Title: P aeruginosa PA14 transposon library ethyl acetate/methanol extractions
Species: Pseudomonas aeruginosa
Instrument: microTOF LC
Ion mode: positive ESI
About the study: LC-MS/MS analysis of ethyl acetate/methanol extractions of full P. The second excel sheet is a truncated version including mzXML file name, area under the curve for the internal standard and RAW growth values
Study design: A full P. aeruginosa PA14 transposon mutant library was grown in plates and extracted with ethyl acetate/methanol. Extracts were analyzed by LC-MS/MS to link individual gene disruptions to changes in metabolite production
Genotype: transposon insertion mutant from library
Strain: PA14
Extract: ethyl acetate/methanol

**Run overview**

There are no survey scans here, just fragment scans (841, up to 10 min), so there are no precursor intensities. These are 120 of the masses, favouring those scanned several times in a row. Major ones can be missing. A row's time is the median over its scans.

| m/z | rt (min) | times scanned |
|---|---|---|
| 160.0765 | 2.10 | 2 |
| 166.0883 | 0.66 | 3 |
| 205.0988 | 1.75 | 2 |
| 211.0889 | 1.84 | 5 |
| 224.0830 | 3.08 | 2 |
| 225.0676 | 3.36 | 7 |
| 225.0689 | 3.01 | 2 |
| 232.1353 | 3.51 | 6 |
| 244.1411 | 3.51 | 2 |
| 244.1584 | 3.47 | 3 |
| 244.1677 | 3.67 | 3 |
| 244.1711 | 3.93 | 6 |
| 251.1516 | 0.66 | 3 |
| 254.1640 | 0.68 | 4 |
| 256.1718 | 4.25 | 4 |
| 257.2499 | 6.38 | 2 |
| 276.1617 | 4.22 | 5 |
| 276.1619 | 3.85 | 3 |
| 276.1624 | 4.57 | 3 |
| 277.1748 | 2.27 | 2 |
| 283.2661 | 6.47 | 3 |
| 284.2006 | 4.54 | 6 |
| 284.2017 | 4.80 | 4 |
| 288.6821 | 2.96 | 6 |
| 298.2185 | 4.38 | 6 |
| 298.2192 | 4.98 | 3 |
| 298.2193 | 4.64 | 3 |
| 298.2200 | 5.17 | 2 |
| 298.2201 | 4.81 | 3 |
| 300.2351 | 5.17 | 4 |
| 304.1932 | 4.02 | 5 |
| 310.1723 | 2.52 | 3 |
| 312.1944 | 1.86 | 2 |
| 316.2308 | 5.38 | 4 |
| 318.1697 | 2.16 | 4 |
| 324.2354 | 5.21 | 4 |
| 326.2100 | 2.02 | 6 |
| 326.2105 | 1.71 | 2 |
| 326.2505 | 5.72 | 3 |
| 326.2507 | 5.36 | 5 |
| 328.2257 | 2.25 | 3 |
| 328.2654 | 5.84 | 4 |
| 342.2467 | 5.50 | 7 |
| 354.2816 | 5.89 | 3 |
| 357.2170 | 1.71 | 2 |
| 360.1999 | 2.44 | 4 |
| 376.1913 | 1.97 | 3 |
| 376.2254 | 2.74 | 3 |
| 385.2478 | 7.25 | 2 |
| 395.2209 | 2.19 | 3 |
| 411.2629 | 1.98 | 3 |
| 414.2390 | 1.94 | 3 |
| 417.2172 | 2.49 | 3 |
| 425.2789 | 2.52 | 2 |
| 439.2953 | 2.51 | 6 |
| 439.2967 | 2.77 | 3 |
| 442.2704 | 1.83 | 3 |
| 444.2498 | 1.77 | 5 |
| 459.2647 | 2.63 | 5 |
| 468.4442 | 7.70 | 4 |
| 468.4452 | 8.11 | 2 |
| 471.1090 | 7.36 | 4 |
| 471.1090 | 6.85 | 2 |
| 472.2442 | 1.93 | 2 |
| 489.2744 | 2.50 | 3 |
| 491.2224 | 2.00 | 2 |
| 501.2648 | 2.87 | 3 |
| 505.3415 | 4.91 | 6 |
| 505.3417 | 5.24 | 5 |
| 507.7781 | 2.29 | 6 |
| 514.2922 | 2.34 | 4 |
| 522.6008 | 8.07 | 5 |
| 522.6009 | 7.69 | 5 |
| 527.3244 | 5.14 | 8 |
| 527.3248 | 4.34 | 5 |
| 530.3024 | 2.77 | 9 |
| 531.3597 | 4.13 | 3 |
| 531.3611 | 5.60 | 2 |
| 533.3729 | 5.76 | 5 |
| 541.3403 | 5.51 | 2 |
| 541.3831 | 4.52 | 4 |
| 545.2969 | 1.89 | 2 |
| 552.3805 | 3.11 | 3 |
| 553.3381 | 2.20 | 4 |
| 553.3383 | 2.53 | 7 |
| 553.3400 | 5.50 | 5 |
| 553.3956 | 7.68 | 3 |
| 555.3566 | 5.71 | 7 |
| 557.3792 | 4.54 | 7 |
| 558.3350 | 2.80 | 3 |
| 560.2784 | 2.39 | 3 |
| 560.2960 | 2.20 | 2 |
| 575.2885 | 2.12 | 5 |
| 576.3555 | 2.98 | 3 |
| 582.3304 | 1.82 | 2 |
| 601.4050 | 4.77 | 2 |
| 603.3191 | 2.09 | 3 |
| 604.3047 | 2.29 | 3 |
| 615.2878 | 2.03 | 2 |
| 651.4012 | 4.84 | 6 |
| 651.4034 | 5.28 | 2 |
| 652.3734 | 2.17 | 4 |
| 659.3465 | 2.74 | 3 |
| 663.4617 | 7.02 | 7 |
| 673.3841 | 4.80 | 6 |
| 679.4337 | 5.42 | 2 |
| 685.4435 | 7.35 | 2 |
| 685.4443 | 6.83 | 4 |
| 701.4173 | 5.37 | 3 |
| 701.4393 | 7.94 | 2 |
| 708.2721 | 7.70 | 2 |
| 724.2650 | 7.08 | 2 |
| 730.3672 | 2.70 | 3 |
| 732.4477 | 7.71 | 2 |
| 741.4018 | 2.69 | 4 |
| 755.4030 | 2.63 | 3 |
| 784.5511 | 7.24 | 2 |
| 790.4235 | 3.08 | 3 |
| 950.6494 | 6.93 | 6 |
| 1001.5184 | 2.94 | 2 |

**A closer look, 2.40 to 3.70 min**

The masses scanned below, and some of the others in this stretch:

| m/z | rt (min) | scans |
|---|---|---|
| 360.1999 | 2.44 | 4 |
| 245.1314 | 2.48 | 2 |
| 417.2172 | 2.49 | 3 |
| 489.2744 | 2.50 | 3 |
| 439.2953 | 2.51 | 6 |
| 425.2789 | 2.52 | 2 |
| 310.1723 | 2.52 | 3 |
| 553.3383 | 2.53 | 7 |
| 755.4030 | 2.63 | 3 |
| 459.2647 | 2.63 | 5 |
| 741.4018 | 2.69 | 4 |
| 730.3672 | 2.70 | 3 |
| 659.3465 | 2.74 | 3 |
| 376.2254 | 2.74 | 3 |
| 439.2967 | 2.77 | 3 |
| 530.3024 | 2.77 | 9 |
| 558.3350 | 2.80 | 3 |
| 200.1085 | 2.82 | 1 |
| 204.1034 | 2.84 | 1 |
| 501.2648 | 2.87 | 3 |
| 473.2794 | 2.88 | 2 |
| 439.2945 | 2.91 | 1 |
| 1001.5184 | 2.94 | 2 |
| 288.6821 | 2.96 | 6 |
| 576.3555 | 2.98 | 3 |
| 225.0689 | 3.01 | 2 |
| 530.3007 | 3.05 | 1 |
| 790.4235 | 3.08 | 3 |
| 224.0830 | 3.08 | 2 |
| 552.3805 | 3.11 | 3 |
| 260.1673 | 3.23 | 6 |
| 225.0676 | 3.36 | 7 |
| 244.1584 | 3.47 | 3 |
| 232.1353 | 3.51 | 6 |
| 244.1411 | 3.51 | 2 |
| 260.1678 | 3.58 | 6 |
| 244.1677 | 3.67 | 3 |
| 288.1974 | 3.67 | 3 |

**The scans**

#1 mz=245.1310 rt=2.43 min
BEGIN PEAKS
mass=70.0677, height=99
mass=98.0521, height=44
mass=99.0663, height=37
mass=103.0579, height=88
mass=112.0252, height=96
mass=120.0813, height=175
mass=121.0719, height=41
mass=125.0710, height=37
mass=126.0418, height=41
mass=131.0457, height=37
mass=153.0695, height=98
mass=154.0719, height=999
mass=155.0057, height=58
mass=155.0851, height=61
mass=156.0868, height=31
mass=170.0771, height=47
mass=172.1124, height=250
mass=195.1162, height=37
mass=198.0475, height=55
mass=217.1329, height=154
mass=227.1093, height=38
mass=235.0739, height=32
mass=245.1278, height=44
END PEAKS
Ion formula probably C14H17N2O2+. This scan alone may not settle the call.
Possible structures (probability):
cyclo(L-Phe-D-Pro), O=C1NC(Cc2ccccc2)C(=O)N2CCCC12 as [M+H]+ (0.24)
Prolylyphenylalanine, O=C(O)C(Cc1ccccc1)NC(=O)C1CCCN1 as [M+H-H2O]+ (0.09)
not listed (0.67)
Peak assignments:
245.1278 = C14H17N2O2+ precursor
217.1329 = C13H17N2O+ (CO lost)
172.1124 = C12H14N+ (C2H3NO2 lost)
155.0851 = C12H11+ (C2H6N2O2 lost)
153.0695 = C12H9+ (C2H8N2O2 lost)
120.0813 = C8H10N+ (C6H7NO2 lost)

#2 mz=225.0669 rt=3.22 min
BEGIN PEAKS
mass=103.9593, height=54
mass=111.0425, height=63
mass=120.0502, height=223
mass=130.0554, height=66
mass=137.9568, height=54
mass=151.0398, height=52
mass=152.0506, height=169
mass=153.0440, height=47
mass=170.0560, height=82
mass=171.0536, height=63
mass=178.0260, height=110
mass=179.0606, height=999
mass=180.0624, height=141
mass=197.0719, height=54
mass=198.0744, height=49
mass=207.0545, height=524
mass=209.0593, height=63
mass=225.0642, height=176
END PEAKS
Likely phenazine-1-carboxylic acid, O=C(O)c1cccc2nc3ccccc3nc12 (C13H8N2O2, [M+H]+). This scan alone may not settle the call.
Possible structures for C13H8N2O2 [M+H]+ (probability):
phenazine-1-carboxylic acid, O=C(O)c1cccc2nc3ccccc3nc12 (0.89)
not listed (0.11)
Peak assignments:
225.0642 = C13H9N2O2+ precursor
207.0545 = C13H7N2O+ (H2O lost)
197.0719 = C12H9N2O+ (CO lost)
179.0606 = C12H7N2+ (CH2O2 lost)
171.0536 = C10H7N2O+ (C3H2O lost)
152.0506 = C11H6N+ (C2H3NO2 lost)

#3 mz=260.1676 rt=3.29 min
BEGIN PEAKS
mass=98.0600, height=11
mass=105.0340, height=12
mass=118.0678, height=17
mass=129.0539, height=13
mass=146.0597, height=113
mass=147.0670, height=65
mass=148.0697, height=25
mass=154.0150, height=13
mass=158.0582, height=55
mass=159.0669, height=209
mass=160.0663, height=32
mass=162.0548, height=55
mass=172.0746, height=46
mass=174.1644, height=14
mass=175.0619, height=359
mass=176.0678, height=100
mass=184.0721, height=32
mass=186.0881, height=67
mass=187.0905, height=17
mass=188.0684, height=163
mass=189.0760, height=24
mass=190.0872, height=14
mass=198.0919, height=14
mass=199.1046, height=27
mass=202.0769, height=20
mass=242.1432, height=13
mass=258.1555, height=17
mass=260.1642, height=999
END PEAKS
Probably not a sample metabolite as such: calcium adduct ion, CaC15H26N+.

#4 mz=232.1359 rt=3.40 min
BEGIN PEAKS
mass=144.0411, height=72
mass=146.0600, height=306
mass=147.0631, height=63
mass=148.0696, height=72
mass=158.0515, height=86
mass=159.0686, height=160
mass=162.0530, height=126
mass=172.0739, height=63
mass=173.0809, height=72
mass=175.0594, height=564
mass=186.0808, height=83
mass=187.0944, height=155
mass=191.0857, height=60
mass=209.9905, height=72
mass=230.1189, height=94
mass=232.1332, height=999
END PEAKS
Ion formula probably C14H18NO2+. This scan alone may not settle the call.

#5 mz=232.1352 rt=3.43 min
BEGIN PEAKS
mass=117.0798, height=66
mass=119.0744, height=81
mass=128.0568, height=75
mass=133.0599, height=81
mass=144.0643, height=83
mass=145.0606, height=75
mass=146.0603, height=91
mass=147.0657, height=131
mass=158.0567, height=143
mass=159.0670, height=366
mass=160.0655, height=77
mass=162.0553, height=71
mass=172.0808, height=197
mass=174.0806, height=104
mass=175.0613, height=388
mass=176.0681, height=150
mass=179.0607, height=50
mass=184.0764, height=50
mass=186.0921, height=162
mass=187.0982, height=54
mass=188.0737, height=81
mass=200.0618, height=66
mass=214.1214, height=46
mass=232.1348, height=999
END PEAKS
Ion formula probably C14H18NO2+.
Possible structures for C14H17NO2 [M+H]+ (probability):
1-hydroxy-2-pentylquinolin-4-one, CCCCCc1cc(=O)c2ccccc2n1O (0.34)
not listed (0.66)
Peak assignments:
232.1348 = C14H18NO2+ precursor
214.1214 = C14H16NO+ (H2O lost)
186.0921 = C12H12NO+ (C2H6O lost)
184.0764 = C12H10NO+
162.0553 = C9H8NO2+ (C5H10 lost)
146.0603 = C9H8NO+ (C5H10O lost)

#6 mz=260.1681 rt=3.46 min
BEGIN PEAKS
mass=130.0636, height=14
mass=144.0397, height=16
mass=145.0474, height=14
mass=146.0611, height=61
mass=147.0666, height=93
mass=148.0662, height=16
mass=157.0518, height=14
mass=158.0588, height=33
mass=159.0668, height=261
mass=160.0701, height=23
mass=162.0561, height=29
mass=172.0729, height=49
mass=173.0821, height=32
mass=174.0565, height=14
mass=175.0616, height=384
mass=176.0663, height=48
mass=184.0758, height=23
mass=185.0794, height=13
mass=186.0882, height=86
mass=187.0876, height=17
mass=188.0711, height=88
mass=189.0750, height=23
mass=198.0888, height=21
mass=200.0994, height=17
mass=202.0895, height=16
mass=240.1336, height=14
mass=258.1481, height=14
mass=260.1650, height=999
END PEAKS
Probably not a sample metabolite as such: calcium adduct ion, CaC15H26N+.

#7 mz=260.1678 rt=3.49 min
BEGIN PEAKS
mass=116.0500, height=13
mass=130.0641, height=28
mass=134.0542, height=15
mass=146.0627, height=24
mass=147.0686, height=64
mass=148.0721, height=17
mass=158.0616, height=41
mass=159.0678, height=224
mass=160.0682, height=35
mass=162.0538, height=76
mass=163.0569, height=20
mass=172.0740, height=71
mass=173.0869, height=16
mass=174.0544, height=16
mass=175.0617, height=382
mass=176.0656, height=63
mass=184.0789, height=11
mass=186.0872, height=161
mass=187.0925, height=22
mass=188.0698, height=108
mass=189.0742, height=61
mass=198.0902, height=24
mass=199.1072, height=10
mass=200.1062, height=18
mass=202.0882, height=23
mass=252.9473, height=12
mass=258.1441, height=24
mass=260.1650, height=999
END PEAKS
Probably not a sample metabolite as such: calcium adduct ion, CaC15H26N+.

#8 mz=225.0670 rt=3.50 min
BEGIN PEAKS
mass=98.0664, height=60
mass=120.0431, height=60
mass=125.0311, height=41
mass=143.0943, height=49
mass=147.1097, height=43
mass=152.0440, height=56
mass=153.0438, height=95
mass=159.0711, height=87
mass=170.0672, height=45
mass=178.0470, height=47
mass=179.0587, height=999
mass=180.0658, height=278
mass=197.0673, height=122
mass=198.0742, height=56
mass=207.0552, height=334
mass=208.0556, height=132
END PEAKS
Likely phenazine-1-carboxylic acid, O=C(O)c1cccc2nc3ccccc3nc12 (C13H8N2O2, [M+H]+). This scan alone may not settle the call.
Possible structures for C13H8N2O2 [M+H]+ (probability):
phenazine-1-carboxylic acid, O=C(O)c1cccc2nc3ccccc3nc12 (0.90)
not listed (0.10)
Peak assignments:
207.0552 = C13H7N2O+ (H2O lost)
179.0587 = C12H7N2+ (CH2O2 lost)
120.0431 = C7H6NO+ (C6H3NO lost)

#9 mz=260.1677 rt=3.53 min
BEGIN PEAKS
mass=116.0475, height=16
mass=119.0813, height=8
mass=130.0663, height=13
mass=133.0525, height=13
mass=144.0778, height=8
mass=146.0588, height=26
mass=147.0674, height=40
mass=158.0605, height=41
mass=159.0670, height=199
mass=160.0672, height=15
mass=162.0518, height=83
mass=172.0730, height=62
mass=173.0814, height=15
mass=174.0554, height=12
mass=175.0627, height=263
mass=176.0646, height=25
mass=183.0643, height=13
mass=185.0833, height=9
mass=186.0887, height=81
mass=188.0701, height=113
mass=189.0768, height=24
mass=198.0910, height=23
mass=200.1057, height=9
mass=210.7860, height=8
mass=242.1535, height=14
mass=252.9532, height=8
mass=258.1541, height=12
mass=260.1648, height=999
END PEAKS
Probably not a sample metabolite as such: calcium adduct ion, CaC15H26N+.

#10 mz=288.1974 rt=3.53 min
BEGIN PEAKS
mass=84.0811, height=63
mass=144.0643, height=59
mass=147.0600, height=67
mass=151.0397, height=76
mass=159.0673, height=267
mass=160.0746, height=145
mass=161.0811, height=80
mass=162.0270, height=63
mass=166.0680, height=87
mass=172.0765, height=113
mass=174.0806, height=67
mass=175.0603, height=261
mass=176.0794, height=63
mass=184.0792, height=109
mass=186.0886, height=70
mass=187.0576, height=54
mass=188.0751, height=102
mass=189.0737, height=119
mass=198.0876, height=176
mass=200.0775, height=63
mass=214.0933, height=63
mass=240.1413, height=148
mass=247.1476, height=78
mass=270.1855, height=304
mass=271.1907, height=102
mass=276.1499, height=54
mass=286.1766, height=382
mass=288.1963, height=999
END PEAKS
Ion formula probably C18H26NO2+.

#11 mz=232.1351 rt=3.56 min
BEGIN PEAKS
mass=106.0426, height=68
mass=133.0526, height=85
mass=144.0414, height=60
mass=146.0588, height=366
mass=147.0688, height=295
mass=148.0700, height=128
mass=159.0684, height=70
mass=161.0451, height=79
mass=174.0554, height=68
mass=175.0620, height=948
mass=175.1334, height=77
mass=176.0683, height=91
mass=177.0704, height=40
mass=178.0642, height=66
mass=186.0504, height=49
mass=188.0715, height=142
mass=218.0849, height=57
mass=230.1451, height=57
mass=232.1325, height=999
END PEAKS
Ion C14H18NO2+, likely [M+H]+ of C14H17NO2; structure open.
Possible structures for C14H17NO2 [M+H]+ (probability):
3-hydroxy-2-pentyl-1H-quinolin-4-one, CCCCCc1nc2ccccc2c(O)c1O (in silico) (0.14)
not listed (0.86)
Peak assignments:
232.1325 = C14H18NO2+ precursor
188.0715 = C11H10NO2+ (C3H8 lost)
174.0554 = C10H8NO2+ (C4H10 lost)
146.0588 = C9H8NO+ (C5H10O lost)

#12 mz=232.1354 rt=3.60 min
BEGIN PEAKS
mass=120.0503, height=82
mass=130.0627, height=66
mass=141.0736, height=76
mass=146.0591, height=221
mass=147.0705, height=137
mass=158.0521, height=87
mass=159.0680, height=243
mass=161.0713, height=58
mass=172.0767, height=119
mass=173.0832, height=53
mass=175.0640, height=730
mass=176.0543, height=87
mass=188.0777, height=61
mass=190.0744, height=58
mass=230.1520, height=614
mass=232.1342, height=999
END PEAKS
Ion C14H18NO2+, likely [M+H]+ of C14H17NO2; structure open.
Peak assignments:
232.1342 = C14H18NO2+ precursor
172.0767 = C11H10NO+ (C3H8O lost)
146.0591 = C9H8NO+ (C5H10O lost)

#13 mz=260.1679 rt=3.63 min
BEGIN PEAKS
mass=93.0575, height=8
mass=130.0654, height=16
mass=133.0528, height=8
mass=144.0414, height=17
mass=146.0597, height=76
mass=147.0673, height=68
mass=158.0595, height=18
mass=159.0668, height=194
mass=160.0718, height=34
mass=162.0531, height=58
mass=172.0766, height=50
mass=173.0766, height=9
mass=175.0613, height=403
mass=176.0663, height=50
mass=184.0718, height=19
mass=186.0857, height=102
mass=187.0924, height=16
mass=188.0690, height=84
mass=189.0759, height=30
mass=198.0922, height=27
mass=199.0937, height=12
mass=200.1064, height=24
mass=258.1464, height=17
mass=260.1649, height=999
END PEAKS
Probably not a sample metabolite as such: calcium adduct ion, CaC15H26N+.

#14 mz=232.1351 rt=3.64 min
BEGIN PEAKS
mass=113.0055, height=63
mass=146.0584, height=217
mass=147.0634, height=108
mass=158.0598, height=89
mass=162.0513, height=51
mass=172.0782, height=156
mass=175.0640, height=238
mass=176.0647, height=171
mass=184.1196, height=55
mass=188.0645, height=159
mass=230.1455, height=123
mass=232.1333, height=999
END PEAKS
Ion formula probably C14H18NO2+. This scan alone may not settle the call.

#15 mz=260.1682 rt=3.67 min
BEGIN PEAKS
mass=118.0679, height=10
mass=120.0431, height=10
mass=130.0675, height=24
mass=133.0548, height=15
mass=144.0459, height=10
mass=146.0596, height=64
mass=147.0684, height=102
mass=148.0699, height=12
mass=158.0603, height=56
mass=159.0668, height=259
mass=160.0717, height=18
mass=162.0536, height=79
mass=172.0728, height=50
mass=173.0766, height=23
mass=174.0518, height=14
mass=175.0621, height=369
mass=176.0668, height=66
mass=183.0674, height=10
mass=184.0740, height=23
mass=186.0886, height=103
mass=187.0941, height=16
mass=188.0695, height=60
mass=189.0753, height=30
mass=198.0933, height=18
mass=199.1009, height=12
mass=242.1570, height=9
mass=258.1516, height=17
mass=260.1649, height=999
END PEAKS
Probably not a sample metabolite as such: calcium adduct ion, CaC15H26N+.

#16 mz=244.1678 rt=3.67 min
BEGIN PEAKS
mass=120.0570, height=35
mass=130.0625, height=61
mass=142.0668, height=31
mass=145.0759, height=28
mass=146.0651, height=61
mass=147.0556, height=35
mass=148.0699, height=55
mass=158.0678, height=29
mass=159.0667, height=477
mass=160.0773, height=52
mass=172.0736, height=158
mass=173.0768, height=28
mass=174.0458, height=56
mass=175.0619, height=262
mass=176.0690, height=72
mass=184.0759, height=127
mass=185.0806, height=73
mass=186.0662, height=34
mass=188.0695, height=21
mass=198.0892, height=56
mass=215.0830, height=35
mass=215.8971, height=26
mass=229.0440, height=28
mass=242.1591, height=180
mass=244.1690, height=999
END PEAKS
Ion formula probably C16H22NO+. This scan alone may not settle the call.

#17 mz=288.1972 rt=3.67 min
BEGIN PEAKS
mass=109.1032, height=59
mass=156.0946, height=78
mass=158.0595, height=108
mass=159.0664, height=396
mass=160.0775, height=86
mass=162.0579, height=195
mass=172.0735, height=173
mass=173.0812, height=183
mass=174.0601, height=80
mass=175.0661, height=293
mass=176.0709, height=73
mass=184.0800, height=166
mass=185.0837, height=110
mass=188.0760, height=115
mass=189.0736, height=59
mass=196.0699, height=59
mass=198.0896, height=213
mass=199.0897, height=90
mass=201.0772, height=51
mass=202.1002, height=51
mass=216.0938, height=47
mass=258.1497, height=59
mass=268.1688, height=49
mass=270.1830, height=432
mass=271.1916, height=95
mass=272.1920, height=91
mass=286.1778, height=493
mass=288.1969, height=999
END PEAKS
Ion formula probably C18H26NO2+.

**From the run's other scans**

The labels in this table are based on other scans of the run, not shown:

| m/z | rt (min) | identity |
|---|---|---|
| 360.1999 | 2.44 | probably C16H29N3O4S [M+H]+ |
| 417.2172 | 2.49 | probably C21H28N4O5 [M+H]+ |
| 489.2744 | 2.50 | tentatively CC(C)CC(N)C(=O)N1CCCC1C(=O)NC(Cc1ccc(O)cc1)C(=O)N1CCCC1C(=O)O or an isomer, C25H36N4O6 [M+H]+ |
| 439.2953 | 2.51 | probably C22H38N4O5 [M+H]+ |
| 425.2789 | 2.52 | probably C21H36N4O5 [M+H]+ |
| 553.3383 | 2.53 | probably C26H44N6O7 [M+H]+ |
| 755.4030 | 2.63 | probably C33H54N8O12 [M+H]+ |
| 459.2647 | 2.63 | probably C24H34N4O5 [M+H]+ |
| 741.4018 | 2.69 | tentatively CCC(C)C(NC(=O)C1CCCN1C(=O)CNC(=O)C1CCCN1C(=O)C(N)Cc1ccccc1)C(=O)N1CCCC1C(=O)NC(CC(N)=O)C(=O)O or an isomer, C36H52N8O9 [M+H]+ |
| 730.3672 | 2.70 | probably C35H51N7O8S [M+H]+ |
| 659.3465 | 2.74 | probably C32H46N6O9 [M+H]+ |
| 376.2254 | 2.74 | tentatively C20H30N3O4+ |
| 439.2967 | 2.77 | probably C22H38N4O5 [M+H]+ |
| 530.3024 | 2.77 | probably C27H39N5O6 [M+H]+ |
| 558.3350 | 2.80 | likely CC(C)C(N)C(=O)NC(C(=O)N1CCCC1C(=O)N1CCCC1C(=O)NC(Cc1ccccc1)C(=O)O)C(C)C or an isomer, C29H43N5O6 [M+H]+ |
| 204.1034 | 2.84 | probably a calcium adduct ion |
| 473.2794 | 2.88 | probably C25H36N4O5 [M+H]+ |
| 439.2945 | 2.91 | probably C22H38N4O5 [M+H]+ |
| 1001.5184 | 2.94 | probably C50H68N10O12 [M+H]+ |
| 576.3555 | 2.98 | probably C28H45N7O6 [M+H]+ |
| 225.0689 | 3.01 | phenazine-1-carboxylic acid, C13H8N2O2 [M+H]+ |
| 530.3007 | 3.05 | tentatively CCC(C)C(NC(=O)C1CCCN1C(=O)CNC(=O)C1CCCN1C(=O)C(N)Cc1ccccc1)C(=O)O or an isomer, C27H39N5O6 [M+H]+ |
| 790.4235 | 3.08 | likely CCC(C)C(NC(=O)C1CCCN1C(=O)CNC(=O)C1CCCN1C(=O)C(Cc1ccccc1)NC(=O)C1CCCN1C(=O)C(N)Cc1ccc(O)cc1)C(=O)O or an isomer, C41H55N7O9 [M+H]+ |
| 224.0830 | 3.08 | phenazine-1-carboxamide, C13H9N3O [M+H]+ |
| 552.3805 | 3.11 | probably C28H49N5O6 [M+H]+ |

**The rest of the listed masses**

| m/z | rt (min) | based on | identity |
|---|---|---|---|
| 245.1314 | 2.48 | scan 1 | tentatively C14H17N2O2+ |
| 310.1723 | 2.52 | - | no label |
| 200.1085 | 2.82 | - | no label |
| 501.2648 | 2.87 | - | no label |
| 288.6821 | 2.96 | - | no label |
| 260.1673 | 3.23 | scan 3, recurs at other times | probably a calcium adduct ion (perhaps background, or a peak's tail) |
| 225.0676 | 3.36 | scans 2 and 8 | likely phenazine-1-carboxylic acid, C13H8N2O2 [M+H]+ |
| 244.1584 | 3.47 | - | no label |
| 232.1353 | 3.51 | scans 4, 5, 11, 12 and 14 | probably C14H17NO2 [M+H]+ |
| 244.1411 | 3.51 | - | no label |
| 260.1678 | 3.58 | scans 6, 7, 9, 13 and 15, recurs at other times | probably a calcium adduct ion (perhaps background, or a peak's tail) |
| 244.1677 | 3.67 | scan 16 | tentatively C16H22NO+ |
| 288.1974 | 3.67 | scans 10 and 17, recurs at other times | tentatively C18H26NO2+ (perhaps background, or a peak's tail) |